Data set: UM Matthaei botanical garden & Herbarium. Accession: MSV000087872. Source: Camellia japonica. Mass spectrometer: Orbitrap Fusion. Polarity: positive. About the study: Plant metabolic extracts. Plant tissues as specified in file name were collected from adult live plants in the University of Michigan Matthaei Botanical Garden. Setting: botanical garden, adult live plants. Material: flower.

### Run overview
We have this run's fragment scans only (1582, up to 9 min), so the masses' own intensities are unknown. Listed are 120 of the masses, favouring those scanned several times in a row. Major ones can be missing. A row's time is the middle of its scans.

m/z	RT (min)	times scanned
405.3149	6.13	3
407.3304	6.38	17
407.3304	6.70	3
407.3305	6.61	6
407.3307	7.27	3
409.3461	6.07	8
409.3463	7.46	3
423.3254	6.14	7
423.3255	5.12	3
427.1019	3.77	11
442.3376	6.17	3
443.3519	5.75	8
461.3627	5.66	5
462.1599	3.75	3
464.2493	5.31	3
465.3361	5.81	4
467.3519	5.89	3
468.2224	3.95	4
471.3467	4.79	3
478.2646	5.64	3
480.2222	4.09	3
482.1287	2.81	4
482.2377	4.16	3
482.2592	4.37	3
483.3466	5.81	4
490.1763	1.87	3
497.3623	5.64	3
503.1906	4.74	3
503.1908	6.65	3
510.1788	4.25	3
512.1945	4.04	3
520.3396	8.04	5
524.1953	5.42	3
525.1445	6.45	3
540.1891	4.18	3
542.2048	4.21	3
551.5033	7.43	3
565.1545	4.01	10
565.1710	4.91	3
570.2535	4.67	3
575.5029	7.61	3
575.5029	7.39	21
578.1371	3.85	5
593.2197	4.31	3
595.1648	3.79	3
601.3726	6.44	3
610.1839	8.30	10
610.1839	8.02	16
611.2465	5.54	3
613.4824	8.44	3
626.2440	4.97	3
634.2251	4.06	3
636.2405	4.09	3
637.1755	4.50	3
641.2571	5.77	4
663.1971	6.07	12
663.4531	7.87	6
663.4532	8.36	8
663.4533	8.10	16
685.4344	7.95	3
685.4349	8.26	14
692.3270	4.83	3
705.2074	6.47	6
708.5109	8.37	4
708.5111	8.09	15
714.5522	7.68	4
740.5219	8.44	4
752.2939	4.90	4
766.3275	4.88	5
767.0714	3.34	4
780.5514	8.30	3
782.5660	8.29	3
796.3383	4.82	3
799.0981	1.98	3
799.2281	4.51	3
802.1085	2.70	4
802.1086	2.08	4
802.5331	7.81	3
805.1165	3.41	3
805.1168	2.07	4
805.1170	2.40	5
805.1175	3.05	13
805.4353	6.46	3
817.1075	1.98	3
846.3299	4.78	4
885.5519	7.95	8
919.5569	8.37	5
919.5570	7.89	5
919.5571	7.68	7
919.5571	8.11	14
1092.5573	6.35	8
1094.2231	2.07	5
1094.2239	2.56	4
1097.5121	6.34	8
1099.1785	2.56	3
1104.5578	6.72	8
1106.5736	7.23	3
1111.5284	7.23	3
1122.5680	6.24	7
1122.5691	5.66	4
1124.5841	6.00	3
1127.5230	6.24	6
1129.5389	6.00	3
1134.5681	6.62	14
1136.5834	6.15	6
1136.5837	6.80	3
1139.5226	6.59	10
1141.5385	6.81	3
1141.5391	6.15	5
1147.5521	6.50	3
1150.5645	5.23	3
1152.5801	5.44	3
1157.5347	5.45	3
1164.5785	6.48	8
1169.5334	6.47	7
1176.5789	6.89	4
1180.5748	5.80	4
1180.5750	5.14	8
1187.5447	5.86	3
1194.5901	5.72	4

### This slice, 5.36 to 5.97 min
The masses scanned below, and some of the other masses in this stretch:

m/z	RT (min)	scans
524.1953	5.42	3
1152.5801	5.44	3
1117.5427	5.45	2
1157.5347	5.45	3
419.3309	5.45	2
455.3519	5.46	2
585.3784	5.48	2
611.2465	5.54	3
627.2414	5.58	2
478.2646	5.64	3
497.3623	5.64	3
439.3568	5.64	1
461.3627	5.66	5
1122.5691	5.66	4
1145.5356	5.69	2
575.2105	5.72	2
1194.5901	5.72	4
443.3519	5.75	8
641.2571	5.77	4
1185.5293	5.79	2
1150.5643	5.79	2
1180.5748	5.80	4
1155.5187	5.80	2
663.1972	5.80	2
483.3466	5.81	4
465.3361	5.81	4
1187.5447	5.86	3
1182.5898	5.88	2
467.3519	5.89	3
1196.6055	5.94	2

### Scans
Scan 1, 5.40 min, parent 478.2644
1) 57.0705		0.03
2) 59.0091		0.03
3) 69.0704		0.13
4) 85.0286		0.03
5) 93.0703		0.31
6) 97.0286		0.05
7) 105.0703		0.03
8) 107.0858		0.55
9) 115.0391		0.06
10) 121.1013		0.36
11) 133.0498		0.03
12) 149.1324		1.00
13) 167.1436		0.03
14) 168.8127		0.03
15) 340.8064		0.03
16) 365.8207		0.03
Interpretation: Likely formula C22H36O10 ([M+NH4]+, ion C22H40NO10+). (p = 0.95).
Assigned peaks: m/z 69.0704 C5H9+; m/z 93.0703 C7H9+; m/z 97.0286 C5H5O2+; m/z 107.0858 C8H11+; m/z 115.0391 C5H7O3+; m/z 121.1013 C9H13+; m/z 149.1324 C11H17+

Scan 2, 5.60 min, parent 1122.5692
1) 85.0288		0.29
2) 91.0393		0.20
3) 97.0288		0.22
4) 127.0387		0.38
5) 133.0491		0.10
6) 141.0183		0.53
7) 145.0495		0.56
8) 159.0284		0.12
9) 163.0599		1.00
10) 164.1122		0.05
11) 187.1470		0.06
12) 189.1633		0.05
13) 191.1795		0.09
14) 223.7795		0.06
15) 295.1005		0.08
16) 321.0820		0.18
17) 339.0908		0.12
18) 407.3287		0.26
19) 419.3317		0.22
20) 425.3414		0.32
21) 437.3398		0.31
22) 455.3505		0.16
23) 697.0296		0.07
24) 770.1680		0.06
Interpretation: Likely formula C53H84O24 ([M+NH4]+, ion C53H88NO24+). (p = 0.97). Likely class: Organooxygen compounds.
Assigned peaks: m/z 85.0288 C4H5O2+; m/z 91.0393 C3H7O3+; m/z 97.0288 C5H5O2+; m/z 127.0387 C6H7O3+; m/z 133.0491 C5H9O4+; m/z 141.0183 C6H5O4+; m/z 145.0495 C6H9O4+; m/z 159.0284 C6H7O5+; m/z 163.0599 C6H11O5+; m/z 189.1633 C14H21+; m/z 191.1795 C14H23+; m/z 321.0820 C12H17O10+; m/z 419.3317 C30H43O+; m/z 425.3414 C29H45O2+; m/z 455.3505 C30H47O3+
Candidates for C53H84O24 [M+NH4]+, with the chance of each: Camellidin II, CC1(C)CCC2C(=O)CC3(C)C(=CCC4C5(C)CCC(OC6OC(C(=O)O)C(O)C(OC7OC(CO)C(O)C(O)C7OC7OC(CO)C(O)C(O)C7O)C6OC6OC(CO)C(O)C(O)C6O)C(C)(C)C5CCC43C)C2(O)C1 20%; Camellioside a, CC1(C)CCC2(O)C(=O)CC3(C)C(=CCC4C5(C)CCC(OC6OC(C(=O)O)C(O)C(OC7OC(CO)C(O)C(O)C7OC7OC(CO)C(O)C(O)C7O)C6OC6OC(CO)C(O)C(O)C6O)C(C)(C)C5CCC43C)C2C1 16%; CC1(C)CCC2C(=O)CC3(C)C(=CCC4C5(C)CCC(OC6OC(C(=O)O)C(O)C(O)C6OC6OC(CO)C(OC7OC(CO)C(O)C(O)C7OC7OC(CO)C(O)C(O)C7O)C(O)C6O)C(C)(C)C5CCC43C)C2(O)C1 6%; CC1(C)CCC2C(=O)CC3(C)C(=CCC4C5(C)CCC(OC6OC(C(=O)O)C(OC7OC(CO)C(O)C(O)C7OC7OC(CO)C(O)C(O)C7O)C(O)C6OC6OC(CO)C(O)C(O)C6O)C(C)(C)C5CCC43C)C2(O)C1 3%; CC1(C)CC(OC2OCC(O)C(O)C2O)C2(C)CCC3(C)C(=CC(=O)C4C5(C)CCC(OC6OC(C(=O)O)C(O)C(O)C6OC6OC(CO)C(O)C(OC7OC(CO)C(O)C(O)C7O)C6O)C(C)(CO)C5CCC43C)C2C1 3%; other 52%

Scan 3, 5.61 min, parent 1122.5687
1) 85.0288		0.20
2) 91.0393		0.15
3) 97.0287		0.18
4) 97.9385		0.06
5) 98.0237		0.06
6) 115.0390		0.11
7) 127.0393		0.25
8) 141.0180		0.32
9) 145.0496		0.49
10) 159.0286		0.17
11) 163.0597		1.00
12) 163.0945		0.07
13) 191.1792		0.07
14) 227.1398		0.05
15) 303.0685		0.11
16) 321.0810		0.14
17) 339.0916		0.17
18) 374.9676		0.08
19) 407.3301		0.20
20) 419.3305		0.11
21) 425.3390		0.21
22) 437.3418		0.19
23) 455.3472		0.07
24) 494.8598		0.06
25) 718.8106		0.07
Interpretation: Likely formula C53H84O24 ([M+NH4]+, ion C53H88NO24+). (p = 0.97). Likely class: Organooxygen compounds.
Assigned peaks: m/z 85.0288 C4H5O2+; m/z 91.0393 C3H7O3+; m/z 97.0287 C5H5O2+; m/z 115.0390 C5H7O3+; m/z 127.0393 C6H7O3+; m/z 141.0180 C6H5O4+; m/z 145.0496 C6H9O4+; m/z 159.0286 C6H7O5+; m/z 163.0597 C6H11O5+; m/z 191.1792 C14H23+; m/z 321.0810 C12H17O10+; m/z 339.0916 C12H19O11+; m/z 407.3301 C29H43O+; m/z 419.3305 C30H43O+; m/z 437.3418 C30H45O2+
Candidates for C53H84O24 [M+NH4]+, with the chance of each: Camellidin II, CC1(C)CCC2C(=O)CC3(C)C(=CCC4C5(C)CCC(OC6OC(C(=O)O)C(O)C(OC7OC(CO)C(O)C(O)C7OC7OC(CO)C(O)C(O)C7O)C6OC6OC(CO)C(O)C(O)C6O)C(C)(C)C5CCC43C)C2(O)C1 20%; Camellioside a, CC1(C)CCC2(O)C(=O)CC3(C)C(=CCC4C5(C)CCC(OC6OC(C(=O)O)C(O)C(OC7OC(CO)C(O)C(O)C7OC7OC(CO)C(O)C(O)C7O)C6OC6OC(CO)C(O)C(O)C6O)C(C)(C)C5CCC43C)C2C1 16%; CC1(C)CCC2C(=O)CC3(C)C(=CCC4C5(C)CCC(OC6OC(C(=O)O)C(O)C(O)C6OC6OC(CO)C(OC7OC(CO)C(O)C(O)C7OC7OC(CO)C(O)C(O)C7O)C(O)C6O)C(C)(C)C5CCC43C)C2(O)C1 6%; CC1(C)CCC2C(=O)CC3(C)C(=CCC4C5(C)CCC(OC6OC(C(=O)O)C(OC7OC(CO)C(O)C(O)C7OC7OC(CO)C(O)C(O)C7O)C(O)C6OC6OC(CO)C(O)C(O)C6O)C(C)(C)C5CCC43C)C2(O)C1 3%; CC1(C)CC(OC2OCC(O)C(O)C2O)C2(C)CCC3(C)C(=CC(=O)C4C5(C)CCC(OC6OC(C(=O)O)C(O)C(O)C6OC6OC(CO)C(O)C(OC7OC(CO)C(O)C(O)C7O)C6O)C(C)(CO)C5CCC43C)C2C1 3%; other 52%

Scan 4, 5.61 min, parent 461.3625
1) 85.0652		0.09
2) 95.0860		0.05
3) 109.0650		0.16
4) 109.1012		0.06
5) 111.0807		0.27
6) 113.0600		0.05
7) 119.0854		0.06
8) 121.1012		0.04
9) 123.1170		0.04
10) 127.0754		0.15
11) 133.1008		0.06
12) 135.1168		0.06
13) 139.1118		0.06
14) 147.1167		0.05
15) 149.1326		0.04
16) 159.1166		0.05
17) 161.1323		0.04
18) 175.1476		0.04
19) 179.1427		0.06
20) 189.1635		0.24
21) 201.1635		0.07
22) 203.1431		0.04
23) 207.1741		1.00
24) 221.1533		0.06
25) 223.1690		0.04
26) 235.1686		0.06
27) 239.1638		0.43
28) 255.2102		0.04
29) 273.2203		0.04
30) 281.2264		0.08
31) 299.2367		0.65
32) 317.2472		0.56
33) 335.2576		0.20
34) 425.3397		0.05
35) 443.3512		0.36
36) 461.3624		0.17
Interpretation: Best ion formula, uncertain: C29H49O4+. (p = 0.78).
Assigned peaks: m/z 85.0652 C5H9O+; m/z 95.0860 C7H11+; m/z 109.0650 C7H9O+; m/z 109.1012 C8H13+; m/z 111.0807 C7H11O+; m/z 113.0600 C6H9O2+; m/z 119.0854 C9H11+; m/z 121.1012 C9H13+; m/z 123.1170 C9H15+; m/z 127.0754 C7H11O2+; m/z 133.1008 C10H13+; m/z 135.1168 C10H15+; m/z 139.1118 C9H15O+; m/z 147.1167 C11H15+; m/z 149.1326 C11H17+; m/z 159.1166 C12H15+; m/z 175.1476 C13H19+; m/z 179.1427 C12H19O+; m/z 189.1635 C14H21+; m/z 201.1635 C15H21+; m/z 207.1741 C14H23O+; m/z 221.1533 C14H21O2+; m/z 235.1686 C15H23O2+; m/z 239.1638 C14H23O3+; m/z 255.2102 C19H27+; m/z 299.2367 C21H31O+; m/z 317.2472 C21H33O2+; m/z 335.2576 C21H35O3+; m/z 443.3512 C29H47O3+; m/z 461.3624 precursor

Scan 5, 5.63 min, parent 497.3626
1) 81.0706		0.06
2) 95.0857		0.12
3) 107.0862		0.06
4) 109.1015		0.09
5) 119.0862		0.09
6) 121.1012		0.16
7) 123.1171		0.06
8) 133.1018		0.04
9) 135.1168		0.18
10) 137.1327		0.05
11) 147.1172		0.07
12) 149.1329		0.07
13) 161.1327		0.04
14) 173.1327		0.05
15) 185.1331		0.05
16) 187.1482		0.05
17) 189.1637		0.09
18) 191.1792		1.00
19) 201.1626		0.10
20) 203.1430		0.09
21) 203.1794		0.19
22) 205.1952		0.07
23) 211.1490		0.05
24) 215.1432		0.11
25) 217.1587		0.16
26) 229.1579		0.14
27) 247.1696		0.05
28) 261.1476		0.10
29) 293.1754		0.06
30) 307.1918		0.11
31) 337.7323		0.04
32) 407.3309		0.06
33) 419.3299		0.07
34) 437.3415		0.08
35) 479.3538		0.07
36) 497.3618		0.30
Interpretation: Composition C32H49O4+; not identified further. (p = 1.00). Likely class: Prenol lipids.
Assigned peaks: m/z 81.0706 C6H9+; m/z 95.0857 C7H11+; m/z 107.0862 C8H11+; m/z 109.1015 C8H13+; m/z 119.0862 C9H11+; m/z 121.1012 C9H13+; m/z 123.1171 C9H15+; m/z 133.1018 C10H13+; m/z 135.1168 C10H15+; m/z 137.1327 C10H17+; m/z 147.1172 C11H15+; m/z 149.1329 C11H17+; m/z 173.1327 C13H17+; m/z 185.1331 C14H17+; m/z 187.1482 C14H19+; m/z 189.1637 C14H21+; m/z 191.1792 C14H23+; m/z 203.1430 C14H19O+; m/z 203.1794 C15H23+; m/z 205.1952 C15H25+; m/z 211.1490 C16H19+; m/z 215.1432 C15H19O+; m/z 217.1587 C15H21O+; m/z 229.1579 C16H21O+; m/z 247.1696 C16H23O2+; m/z 293.1754 C17H25O4+; m/z 407.3309 C29H43O+; m/z 419.3299 C30H43O+; m/z 437.3415 C30H45O2+; m/z 479.3538 C32H47O3+; m/z 497.3618 precursor

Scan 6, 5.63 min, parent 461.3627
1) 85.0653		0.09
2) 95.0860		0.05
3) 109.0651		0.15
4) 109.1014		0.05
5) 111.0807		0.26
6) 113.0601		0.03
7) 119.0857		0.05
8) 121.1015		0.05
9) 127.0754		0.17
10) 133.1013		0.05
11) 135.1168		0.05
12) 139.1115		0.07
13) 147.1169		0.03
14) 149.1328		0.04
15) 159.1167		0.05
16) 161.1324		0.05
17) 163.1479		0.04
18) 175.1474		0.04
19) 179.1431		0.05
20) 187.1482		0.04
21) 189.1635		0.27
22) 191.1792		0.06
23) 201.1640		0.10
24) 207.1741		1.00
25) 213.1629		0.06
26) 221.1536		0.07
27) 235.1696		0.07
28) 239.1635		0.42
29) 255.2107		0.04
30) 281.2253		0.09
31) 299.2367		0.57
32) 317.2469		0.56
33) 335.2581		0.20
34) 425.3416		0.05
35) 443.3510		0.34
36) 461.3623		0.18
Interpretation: Best ion formula, uncertain: C29H49O4+. (p = 0.78).
Assigned peaks: m/z 85.0653 C5H9O+; m/z 95.0860 C7H11+; m/z 109.0651 C7H9O+; m/z 109.1014 C8H13+; m/z 111.0807 C7H11O+; m/z 119.0857 C9H11+; m/z 121.1015 C9H13+; m/z 127.0754 C7H11O2+; m/z 133.1013 C10H13+; m/z 135.1168 C10H15+; m/z 139.1115 C9H15O+; m/z 159.1167 C12H15+; m/z 161.1324 C12H17+; m/z 163.1479 C12H19+; m/z 179.1431 C12H19O+; m/z 187.1482 C14H19+; m/z 189.1635 C14H21+; m/z 191.1792 C14H23+; m/z 201.1640 C15H21+; m/z 207.1741 C14H23O+; m/z 213.1629 C16H21+; m/z 221.1536 C14H21O2+; m/z 235.1696 C15H23O2+; m/z 239.1635 C14H23O3+; m/z 299.2367 C21H31O+; m/z 317.2469 C21H33O2+; m/z 335.2581 C21H35O3+; m/z 425.3416 C29H45O2+; m/z 443.3510 C29H47O3+; m/z 461.3623 precursor

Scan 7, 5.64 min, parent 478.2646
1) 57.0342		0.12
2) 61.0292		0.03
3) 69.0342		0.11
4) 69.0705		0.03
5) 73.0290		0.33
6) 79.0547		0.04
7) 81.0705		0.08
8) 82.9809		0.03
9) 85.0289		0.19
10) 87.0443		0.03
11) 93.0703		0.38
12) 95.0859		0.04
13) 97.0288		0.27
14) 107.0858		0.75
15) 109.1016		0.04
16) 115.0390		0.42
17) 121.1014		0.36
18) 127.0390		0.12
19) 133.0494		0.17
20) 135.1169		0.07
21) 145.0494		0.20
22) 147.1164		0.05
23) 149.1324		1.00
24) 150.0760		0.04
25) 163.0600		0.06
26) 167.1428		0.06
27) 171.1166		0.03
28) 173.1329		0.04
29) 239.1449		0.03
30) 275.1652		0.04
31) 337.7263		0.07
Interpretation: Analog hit: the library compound | CC1(C)C2CC=C(COC3OC(COC4OCC(O)(CO)C4O)C(O)C(O)C3O)C1C2 | [M+NH4]+ | delta +14.0157 | +CH2. 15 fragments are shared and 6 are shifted. Likely C22H36O10, observed as [M+NH4]+. Suggests one more CH2 (methylated form or homolog). The formula is firmer than the structure.
Assigned peaks: m/z 57.0342 C3H5O+; m/z 61.0292 C2H5O2+; m/z 69.0342 C4H5O+; m/z 73.0290 C3H5O2+; m/z 79.0547 C6H7+; m/z 81.0705 C6H9+; m/z 85.0289 C4H5O2+; m/z 87.0443 C4H7O2+; m/z 93.0703 C7H9+; m/z 95.0859 C7H11+; m/z 97.0288 C5H5O2+; m/z 107.0858 C8H11+; m/z 109.1016 C8H13+; m/z 115.0390 C5H7O3+; m/z 121.1014 C9H13+; m/z 127.0390 C6H7O3+; m/z 133.0494 C5H9O4+; m/z 135.1169 C10H15+; m/z 145.0494 C6H9O4+; m/z 147.1164 C11H15+; m/z 149.1324 C11H17+; m/z 150.0760 C5H12NO4+; m/z 163.0600 C6H11O5+; m/z 173.1329 C13H17+

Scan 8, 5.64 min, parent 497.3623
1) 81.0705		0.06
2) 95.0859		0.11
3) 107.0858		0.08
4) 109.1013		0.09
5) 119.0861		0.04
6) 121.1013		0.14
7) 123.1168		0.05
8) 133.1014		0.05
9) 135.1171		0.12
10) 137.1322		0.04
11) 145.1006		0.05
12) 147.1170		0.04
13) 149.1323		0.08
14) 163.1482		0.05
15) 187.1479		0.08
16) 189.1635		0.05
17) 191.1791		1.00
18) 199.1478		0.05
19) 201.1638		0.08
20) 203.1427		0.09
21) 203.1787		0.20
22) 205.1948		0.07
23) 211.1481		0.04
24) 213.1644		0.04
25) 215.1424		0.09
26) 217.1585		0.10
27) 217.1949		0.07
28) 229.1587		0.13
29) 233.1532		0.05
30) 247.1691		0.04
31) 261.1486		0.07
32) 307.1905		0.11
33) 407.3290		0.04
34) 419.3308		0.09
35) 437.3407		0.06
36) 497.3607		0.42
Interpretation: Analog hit: Ursolic acid 3-acetate | CC(=O)OC1CCC2(C)C(CCC3(C)C2CC=C2C4C(C)C(C)CCC4(C(=O)O)CCC23C)C1(C)C | [M+H]+ | delta -2.0157 | -H2. (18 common, 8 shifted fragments) Likely C32H48O4, observed as [M+H]+. The link is tentative.
Assigned peaks: m/z 81.0705 C6H9+; m/z 95.0859 C7H11+; m/z 107.0858 C8H11+; m/z 109.1013 C8H13+; m/z 119.0861 C9H11+; m/z 121.1013 C9H13+; m/z 123.1168 C9H15+; m/z 133.1014 C10H13+; m/z 135.1171 C10H15+; m/z 145.1006 C11H13+; m/z 147.1170 C11H15+; m/z 149.1323 C11H17+; m/z 163.1482 C12H19+; m/z 187.1479 C14H19+; m/z 189.1635 C14H21+; m/z 191.1791 C14H23+; m/z 199.1478 C15H19+; m/z 201.1638 C15H21+; m/z 203.1787 C15H23+; m/z 205.1948 C15H25+; m/z 217.1949 C16H25+; m/z 233.1532 C15H21O2+; m/z 247.1691 C16H23O2+; m/z 437.3407 C30H45O2+; m/z 497.3607 precursor

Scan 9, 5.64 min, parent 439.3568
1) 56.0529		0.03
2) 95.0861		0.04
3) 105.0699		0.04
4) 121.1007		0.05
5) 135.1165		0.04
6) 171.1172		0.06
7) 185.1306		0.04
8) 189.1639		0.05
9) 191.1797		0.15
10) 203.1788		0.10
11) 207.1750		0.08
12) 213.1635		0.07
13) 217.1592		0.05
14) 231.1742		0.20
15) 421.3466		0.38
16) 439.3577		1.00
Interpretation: Composition C30H47O2+; not identified further. Possibly formed in the source. (p = 0.99).
Assigned peaks: m/z 95.0861 C7H11+; m/z 105.0699 C8H9+; m/z 121.1007 C9H13+; m/z 135.1165 C10H15+; m/z 171.1172 C13H15+; m/z 189.1639 C14H21+; m/z 191.1797 C14H23+; m/z 203.1788 C15H23+; m/z 207.1750 C14H23O+; m/z 213.1635 C16H21+; m/z 217.1592 C15H21O+; m/z 231.1742 C16H23O+; m/z 421.3466 C30H45O+; m/z 439.3577 precursor

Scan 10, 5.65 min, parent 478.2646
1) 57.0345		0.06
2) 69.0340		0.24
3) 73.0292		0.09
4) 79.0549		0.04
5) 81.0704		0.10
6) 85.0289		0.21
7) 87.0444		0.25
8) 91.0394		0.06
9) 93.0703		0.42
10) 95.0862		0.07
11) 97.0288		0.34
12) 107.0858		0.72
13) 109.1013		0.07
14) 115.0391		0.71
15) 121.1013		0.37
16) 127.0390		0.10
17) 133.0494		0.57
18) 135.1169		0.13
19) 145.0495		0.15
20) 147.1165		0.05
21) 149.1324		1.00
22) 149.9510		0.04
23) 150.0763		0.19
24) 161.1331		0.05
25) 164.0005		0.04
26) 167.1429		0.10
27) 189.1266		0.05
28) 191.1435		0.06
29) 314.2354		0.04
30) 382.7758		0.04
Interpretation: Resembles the [M+NH4]+ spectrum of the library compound (CC1(C)C2CC=C(COC3OC(COC4OCC(O)(CO)C4O)C(O)C(O)C3O)C1C2, m/z 464.2490); the precursor differs by +CH2. (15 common, 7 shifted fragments) So [M+NH4]+ of C22H36O10. Reads as one more CH2 (methylated form or homolog). Treat the relationship as a lead only.
Assigned peaks: m/z 57.0345 C3H5O+; m/z 69.0340 C4H5O+; m/z 73.0292 C3H5O2+; m/z 79.0549 C6H7+; m/z 81.0704 C6H9+; m/z 85.0289 C4H5O2+; m/z 87.0444 C4H7O2+; m/z 91.0394 C3H7O3+; m/z 93.0703 C7H9+; m/z 95.0862 C7H11+; m/z 97.0288 C5H5O2+; m/z 107.0858 C8H11+; m/z 109.1013 C8H13+; m/z 115.0391 C5H7O3+; m/z 121.1013 C9H13+; m/z 127.0390 C6H7O3+; m/z 133.0494 C5H9O4+; m/z 135.1169 C10H15+; m/z 145.0495 C6H9O4+; m/z 147.1165 C11H15+; m/z 149.1324 C11H17+; m/z 150.0763 C5H12NO4+; m/z 161.1331 C12H17+; m/z 191.1435 C13H19O+

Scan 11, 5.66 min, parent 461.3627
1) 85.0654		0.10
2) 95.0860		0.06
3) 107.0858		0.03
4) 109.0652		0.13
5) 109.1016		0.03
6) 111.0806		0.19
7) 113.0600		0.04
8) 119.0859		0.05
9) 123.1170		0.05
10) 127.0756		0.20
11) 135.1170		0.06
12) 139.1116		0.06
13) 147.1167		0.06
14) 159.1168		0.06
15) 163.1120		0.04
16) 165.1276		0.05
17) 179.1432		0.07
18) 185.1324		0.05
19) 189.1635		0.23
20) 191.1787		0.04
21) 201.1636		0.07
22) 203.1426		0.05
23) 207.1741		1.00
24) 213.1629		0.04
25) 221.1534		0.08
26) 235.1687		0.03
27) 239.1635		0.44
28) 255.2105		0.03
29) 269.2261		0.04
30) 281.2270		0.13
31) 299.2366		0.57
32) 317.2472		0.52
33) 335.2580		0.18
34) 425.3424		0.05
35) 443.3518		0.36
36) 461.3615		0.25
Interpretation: Best ion formula, uncertain: C29H49O4+. (p = 0.78).
Assigned peaks: m/z 85.0654 C5H9O+; m/z 95.0860 C7H11+; m/z 109.0652 C7H9O+; m/z 111.0806 C7H11O+; m/z 113.0600 C6H9O2+; m/z 119.0859 C9H11+; m/z 123.1170 C9H15+; m/z 127.0756 C7H11O2+; m/z 135.1170 C10H15+; m/z 139.1116 C9H15O+; m/z 147.1167 C11H15+; m/z 159.1168 C12H15+; m/z 165.1276 C11H17O+; m/z 179.1432 C12H19O+; m/z 185.1324 C14H17+; m/z 189.1635 C14H21+; m/z 201.1636 C15H21+; m/z 203.1426 C14H19O+; m/z 207.1741 C14H23O+; m/z 213.1629 C16H21+; m/z 221.1534 C14H21O2+; m/z 239.1635 C14H23O3+; m/z 299.2366 C21H31O+; m/z 317.2472 C21H33O2+; m/z 335.2580 C21H35O3+; m/z 425.3424 C29H45O2+; m/z 443.3518 C29H47O3+; m/z 461.3615 precursor

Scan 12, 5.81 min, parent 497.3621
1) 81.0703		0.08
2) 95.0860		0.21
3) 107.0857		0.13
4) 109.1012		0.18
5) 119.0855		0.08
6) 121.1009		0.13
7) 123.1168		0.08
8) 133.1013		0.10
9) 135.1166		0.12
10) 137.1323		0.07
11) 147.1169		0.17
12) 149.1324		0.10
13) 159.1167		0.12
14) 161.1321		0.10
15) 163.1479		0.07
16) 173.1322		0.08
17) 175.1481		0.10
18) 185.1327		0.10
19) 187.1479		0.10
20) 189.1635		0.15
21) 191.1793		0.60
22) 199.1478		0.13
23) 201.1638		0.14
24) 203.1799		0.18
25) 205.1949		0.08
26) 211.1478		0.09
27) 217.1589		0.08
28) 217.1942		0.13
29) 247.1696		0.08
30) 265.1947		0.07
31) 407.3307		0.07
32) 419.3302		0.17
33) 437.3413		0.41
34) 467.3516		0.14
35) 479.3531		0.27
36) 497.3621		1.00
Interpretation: Composition C32H49O4+; not identified further. (p = 1.00). Likely class: Prenol lipids.
Assigned peaks: m/z 81.0703 C6H9+; m/z 95.0860 C7H11+; m/z 107.0857 C8H11+; m/z 109.1012 C8H13+; m/z 119.0855 C9H11+; m/z 121.1009 C9H13+; m/z 123.1168 C9H15+; m/z 133.1013 C10H13+; m/z 135.1166 C10H15+; m/z 137.1323 C10H17+; m/z 147.1169 C11H15+; m/z 149.1324 C11H17+; m/z 159.1167 C12H15+; m/z 161.1321 C12H17+; m/z 163.1479 C12H19+; m/z 173.1322 C13H17+; m/z 175.1481 C13H19+; m/z 185.1327 C14H17+; m/z 187.1479 C14H19+; m/z 189.1635 C14H21+; m/z 191.1793 C14H23+; m/z 199.1478 C15H19+; m/z 201.1638 C15H21+; m/z 203.1799 C15H23+; m/z 205.1949 C15H25+; m/z 211.1478 C16H19+; m/z 217.1589 C15H21O+; m/z 217.1942 C16H25+; m/z 247.1696 C16H23O2+; m/z 265.1947 C20H25+; m/z 407.3307 C29H43O+; m/z 419.3302 C30H43O+; m/z 437.3413 C30H45O2+; m/z 467.3516 C31H47O3+; m/z 479.3531 C32H47O3+; m/z 497.3621 precursor

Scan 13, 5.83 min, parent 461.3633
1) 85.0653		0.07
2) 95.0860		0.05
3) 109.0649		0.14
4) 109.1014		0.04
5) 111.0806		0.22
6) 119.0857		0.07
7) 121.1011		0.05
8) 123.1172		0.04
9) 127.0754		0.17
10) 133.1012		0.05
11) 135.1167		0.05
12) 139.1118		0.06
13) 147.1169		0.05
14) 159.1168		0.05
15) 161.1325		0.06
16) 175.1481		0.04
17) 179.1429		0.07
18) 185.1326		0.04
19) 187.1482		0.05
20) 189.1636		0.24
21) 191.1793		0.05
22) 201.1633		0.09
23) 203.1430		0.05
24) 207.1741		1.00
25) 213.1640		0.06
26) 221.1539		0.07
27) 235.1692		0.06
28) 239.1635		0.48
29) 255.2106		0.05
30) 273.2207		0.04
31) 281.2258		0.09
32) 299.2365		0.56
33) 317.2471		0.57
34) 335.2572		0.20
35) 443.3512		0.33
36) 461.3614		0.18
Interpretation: Best ion formula, uncertain: C29H49O4+. (p = 0.78).
Assigned peaks: m/z 85.0653 C5H9O+; m/z 95.0860 C7H11+; m/z 109.0649 C7H9O+; m/z 109.1014 C8H13+; m/z 111.0806 C7H11O+; m/z 119.0857 C9H11+; m/z 121.1011 C9H13+; m/z 123.1172 C9H15+; m/z 127.0754 C7H11O2+; m/z 133.1012 C10H13+; m/z 135.1167 C10H15+; m/z 139.1118 C9H15O+; m/z 147.1169 C11H15+; m/z 159.1168 C12H15+; m/z 161.1325 C12H17+; m/z 175.1481 C13H19+; m/z 179.1429 C12H19O+; m/z 185.1326 C14H17+; m/z 187.1482 C14H19+; m/z 189.1636 C14H21+; m/z 191.1793 C14H23+; m/z 201.1633 C15H21+; m/z 203.1430 C14H19O+; m/z 207.1741 C14H23O+; m/z 213.1640 C16H21+; m/z 221.1539 C14H21O2+; m/z 235.1692 C15H23O2+; m/z 239.1635 C14H23O3+; m/z 255.2106 C19H27+; m/z 299.2365 C21H31O+; m/z 317.2471 C21H33O2+; m/z 335.2572 C21H35O3+; m/z 443.3512 C29H47O3+; m/z 461.3614 precursor

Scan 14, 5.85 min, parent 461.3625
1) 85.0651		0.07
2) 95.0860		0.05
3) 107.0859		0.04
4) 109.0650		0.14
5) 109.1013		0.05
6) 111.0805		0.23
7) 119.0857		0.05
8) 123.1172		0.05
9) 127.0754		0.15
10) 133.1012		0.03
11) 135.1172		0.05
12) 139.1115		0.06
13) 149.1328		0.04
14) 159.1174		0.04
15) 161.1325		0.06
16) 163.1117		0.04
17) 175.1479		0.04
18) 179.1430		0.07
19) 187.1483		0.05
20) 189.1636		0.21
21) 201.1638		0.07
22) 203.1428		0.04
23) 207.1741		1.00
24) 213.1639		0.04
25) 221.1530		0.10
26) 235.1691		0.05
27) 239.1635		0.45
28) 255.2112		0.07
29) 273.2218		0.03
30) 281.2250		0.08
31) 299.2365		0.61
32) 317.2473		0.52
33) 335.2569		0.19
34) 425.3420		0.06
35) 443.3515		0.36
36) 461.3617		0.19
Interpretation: Best ion formula, uncertain: C29H49O4+. (p = 0.78).
Assigned peaks: m/z 85.0651 C5H9O+; m/z 95.0860 C7H11+; m/z 109.0650 C7H9O+; m/z 109.1013 C8H13+; m/z 111.0805 C7H11O+; m/z 119.0857 C9H11+; m/z 123.1172 C9H15+; m/z 127.0754 C7H11O2+; m/z 135.1172 C10H15+; m/z 139.1115 C9H15O+; m/z 161.1325 C12H17+; m/z 163.1117 C11H15O+; m/z 175.1479 C13H19+; m/z 179.1430 C12H19O+; m/z 187.1483 C14H19+; m/z 189.1636 C14H21+; m/z 201.1638 C15H21+; m/z 207.1741 C14H23O+; m/z 221.1530 C14H21O2+; m/z 235.1691 C15H23O2+; m/z 239.1635 C14H23O3+; m/z 255.2112 C19H27+; m/z 299.2365 C21H31O+; m/z 317.2473 C21H33O2+; m/z 425.3420 C29H45O2+; m/z 443.3515 C29H47O3+; m/z 461.3617 precursor

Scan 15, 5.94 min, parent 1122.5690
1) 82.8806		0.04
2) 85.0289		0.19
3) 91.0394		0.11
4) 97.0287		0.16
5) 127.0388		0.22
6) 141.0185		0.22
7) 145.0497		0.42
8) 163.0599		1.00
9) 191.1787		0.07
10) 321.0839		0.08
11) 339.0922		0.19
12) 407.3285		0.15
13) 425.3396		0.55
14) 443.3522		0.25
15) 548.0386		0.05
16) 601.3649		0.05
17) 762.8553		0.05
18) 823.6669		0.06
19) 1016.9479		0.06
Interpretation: Likely formula C53H84O24 ([M+NH4]+, ion C53H88NO24+). (p = 0.97). Likely class: Organooxygen compounds.
Assigned peaks: m/z 85.0289 C4H5O2+; m/z 91.0394 C3H7O3+; m/z 97.0287 C5H5O2+; m/z 127.0388 C6H7O3+; m/z 141.0185 C6H5O4+; m/z 145.0497 C6H9O4+; m/z 163.0599 C6H11O5+; m/z 191.1787 C14H23+; m/z 339.0922 C12H19O11+; m/z 443.3522 C29H47O3+
Candidates for C53H84O24 [M+NH4]+, with the chance of each: Camellidin II, CC1(C)CCC2C(=O)CC3(C)C(=CCC4C5(C)CCC(OC6OC(C(=O)O)C(O)C(OC7OC(CO)C(O)C(O)C7OC7OC(CO)C(O)C(O)C7O)C6OC6OC(CO)C(O)C(O)C6O)C(C)(C)C5CCC43C)C2(O)C1 20%; Camellioside a, CC1(C)CCC2(O)C(=O)CC3(C)C(=CCC4C5(C)CCC(OC6OC(C(=O)O)C(O)C(OC7OC(CO)C(O)C(O)C7OC7OC(CO)C(O)C(O)C7O)C6OC6OC(CO)C(O)C(O)C6O)C(C)(C)C5CCC43C)C2C1 16%; CC1(C)CCC2C(=O)CC3(C)C(=CCC4C5(C)CCC(OC6OC(C(=O)O)C(O)C(O)C6OC6OC(CO)C(OC7OC(CO)C(O)C(O)C7OC7OC(CO)C(O)C(O)C7O)C(O)C6O)C(C)(C)C5CCC43C)C2(O)C1 6%; CC1(C)CCC2C(=O)CC3(C)C(=CCC4C5(C)CCC(OC6OC(C(=O)O)C(OC7OC(CO)C(O)C(O)C7OC7OC(CO)C(O)C(O)C7O)C(O)C6OC6OC(CO)C(O)C(O)C6O)C(C)(C)C5CCC43C)C2(O)C1 3%; CC1(C)CC(OC2OCC(O)C(O)C2O)C2(C)CCC3(C)C(=CC(=O)C4C5(C)CCC(OC6OC(C(=O)O)C(O)C(O)C6OC6OC(CO)C(O)C(OC7OC(CO)C(O)C(O)C7O)C6O)C(C)(CO)C5CCC43C)C2C1 3%; other 52%

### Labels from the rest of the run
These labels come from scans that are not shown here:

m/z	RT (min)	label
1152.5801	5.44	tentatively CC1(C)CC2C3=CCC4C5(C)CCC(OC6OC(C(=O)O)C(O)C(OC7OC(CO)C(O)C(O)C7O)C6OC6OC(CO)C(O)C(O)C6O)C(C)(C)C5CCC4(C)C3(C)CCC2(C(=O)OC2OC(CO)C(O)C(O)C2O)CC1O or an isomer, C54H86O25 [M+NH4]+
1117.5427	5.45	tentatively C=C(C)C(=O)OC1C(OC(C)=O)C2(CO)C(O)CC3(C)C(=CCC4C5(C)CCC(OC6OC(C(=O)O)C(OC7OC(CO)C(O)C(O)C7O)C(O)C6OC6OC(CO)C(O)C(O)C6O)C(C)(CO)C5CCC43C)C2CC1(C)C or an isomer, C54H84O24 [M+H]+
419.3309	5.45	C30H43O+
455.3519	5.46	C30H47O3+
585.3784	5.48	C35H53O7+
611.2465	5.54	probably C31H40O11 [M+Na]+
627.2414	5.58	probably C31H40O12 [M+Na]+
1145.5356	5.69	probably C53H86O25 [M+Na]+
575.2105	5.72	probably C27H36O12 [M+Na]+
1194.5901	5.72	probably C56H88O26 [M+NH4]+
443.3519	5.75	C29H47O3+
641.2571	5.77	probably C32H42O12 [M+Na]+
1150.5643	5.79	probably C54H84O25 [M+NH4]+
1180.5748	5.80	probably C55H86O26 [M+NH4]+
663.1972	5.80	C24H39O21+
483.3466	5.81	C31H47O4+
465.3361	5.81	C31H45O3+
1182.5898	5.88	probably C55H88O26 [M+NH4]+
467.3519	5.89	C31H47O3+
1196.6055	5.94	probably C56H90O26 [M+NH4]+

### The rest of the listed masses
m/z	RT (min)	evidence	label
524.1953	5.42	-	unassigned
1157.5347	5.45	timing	probably [M+Na]+ of the molecule that gives 1152.5801 (C54H86O25)
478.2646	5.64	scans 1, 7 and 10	probably C22H36O10 [M+NH4]+
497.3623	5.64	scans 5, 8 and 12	probably C32H48O4 [M+H]+
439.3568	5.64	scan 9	C30H47O2+
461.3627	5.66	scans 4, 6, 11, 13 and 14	tentatively C29H49O4+
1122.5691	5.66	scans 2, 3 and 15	probably C53H84O24 [M+NH4]+
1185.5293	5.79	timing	probably [M+Na]+ of the molecule that gives 1180.5748 (C55H86O26)
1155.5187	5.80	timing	probably [M+Na]+ of the molecule that gives 1150.5643 (C54H84O25)
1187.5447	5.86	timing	probably [M+Na]+ of the molecule that gives 1182.5898 (C55H88O26)

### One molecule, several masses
- At 5.44 min, 2 masses probably come from one molecule, tentatively CC1(C)CC2C3=CCC4C5(C)CCC(OC6OC(C(=O)O)C(O)C(OC7OC(CO)C(O)C(O)C7O)C6OC6OC(CO)C(O)C(O)C6O)C(C)(C)C5CCC4(C)C3(C)CCC2(C(=O)OC2OC(CO)C(O)C(O)C2O)CC1O or an isomer (C54H86O25): 1152.5801 [M+NH4]+ and 1157.5347 [M+Na]+.
- At 5.79 min, 2 masses probably come from one molecule, C54H84O25: 1150.5643 [M+NH4]+ and 1155.5187 [M+Na]+.
- At 5.80 min, 2 masses probably come from one molecule, C55H86O26: 1180.5748 [M+NH4]+ and 1185.5293 [M+Na]+.
- At 5.88 min, 2 masses probably come from one molecule, C55H88O26: 1182.5898 [M+NH4]+ and 1187.5447 [M+Na]+.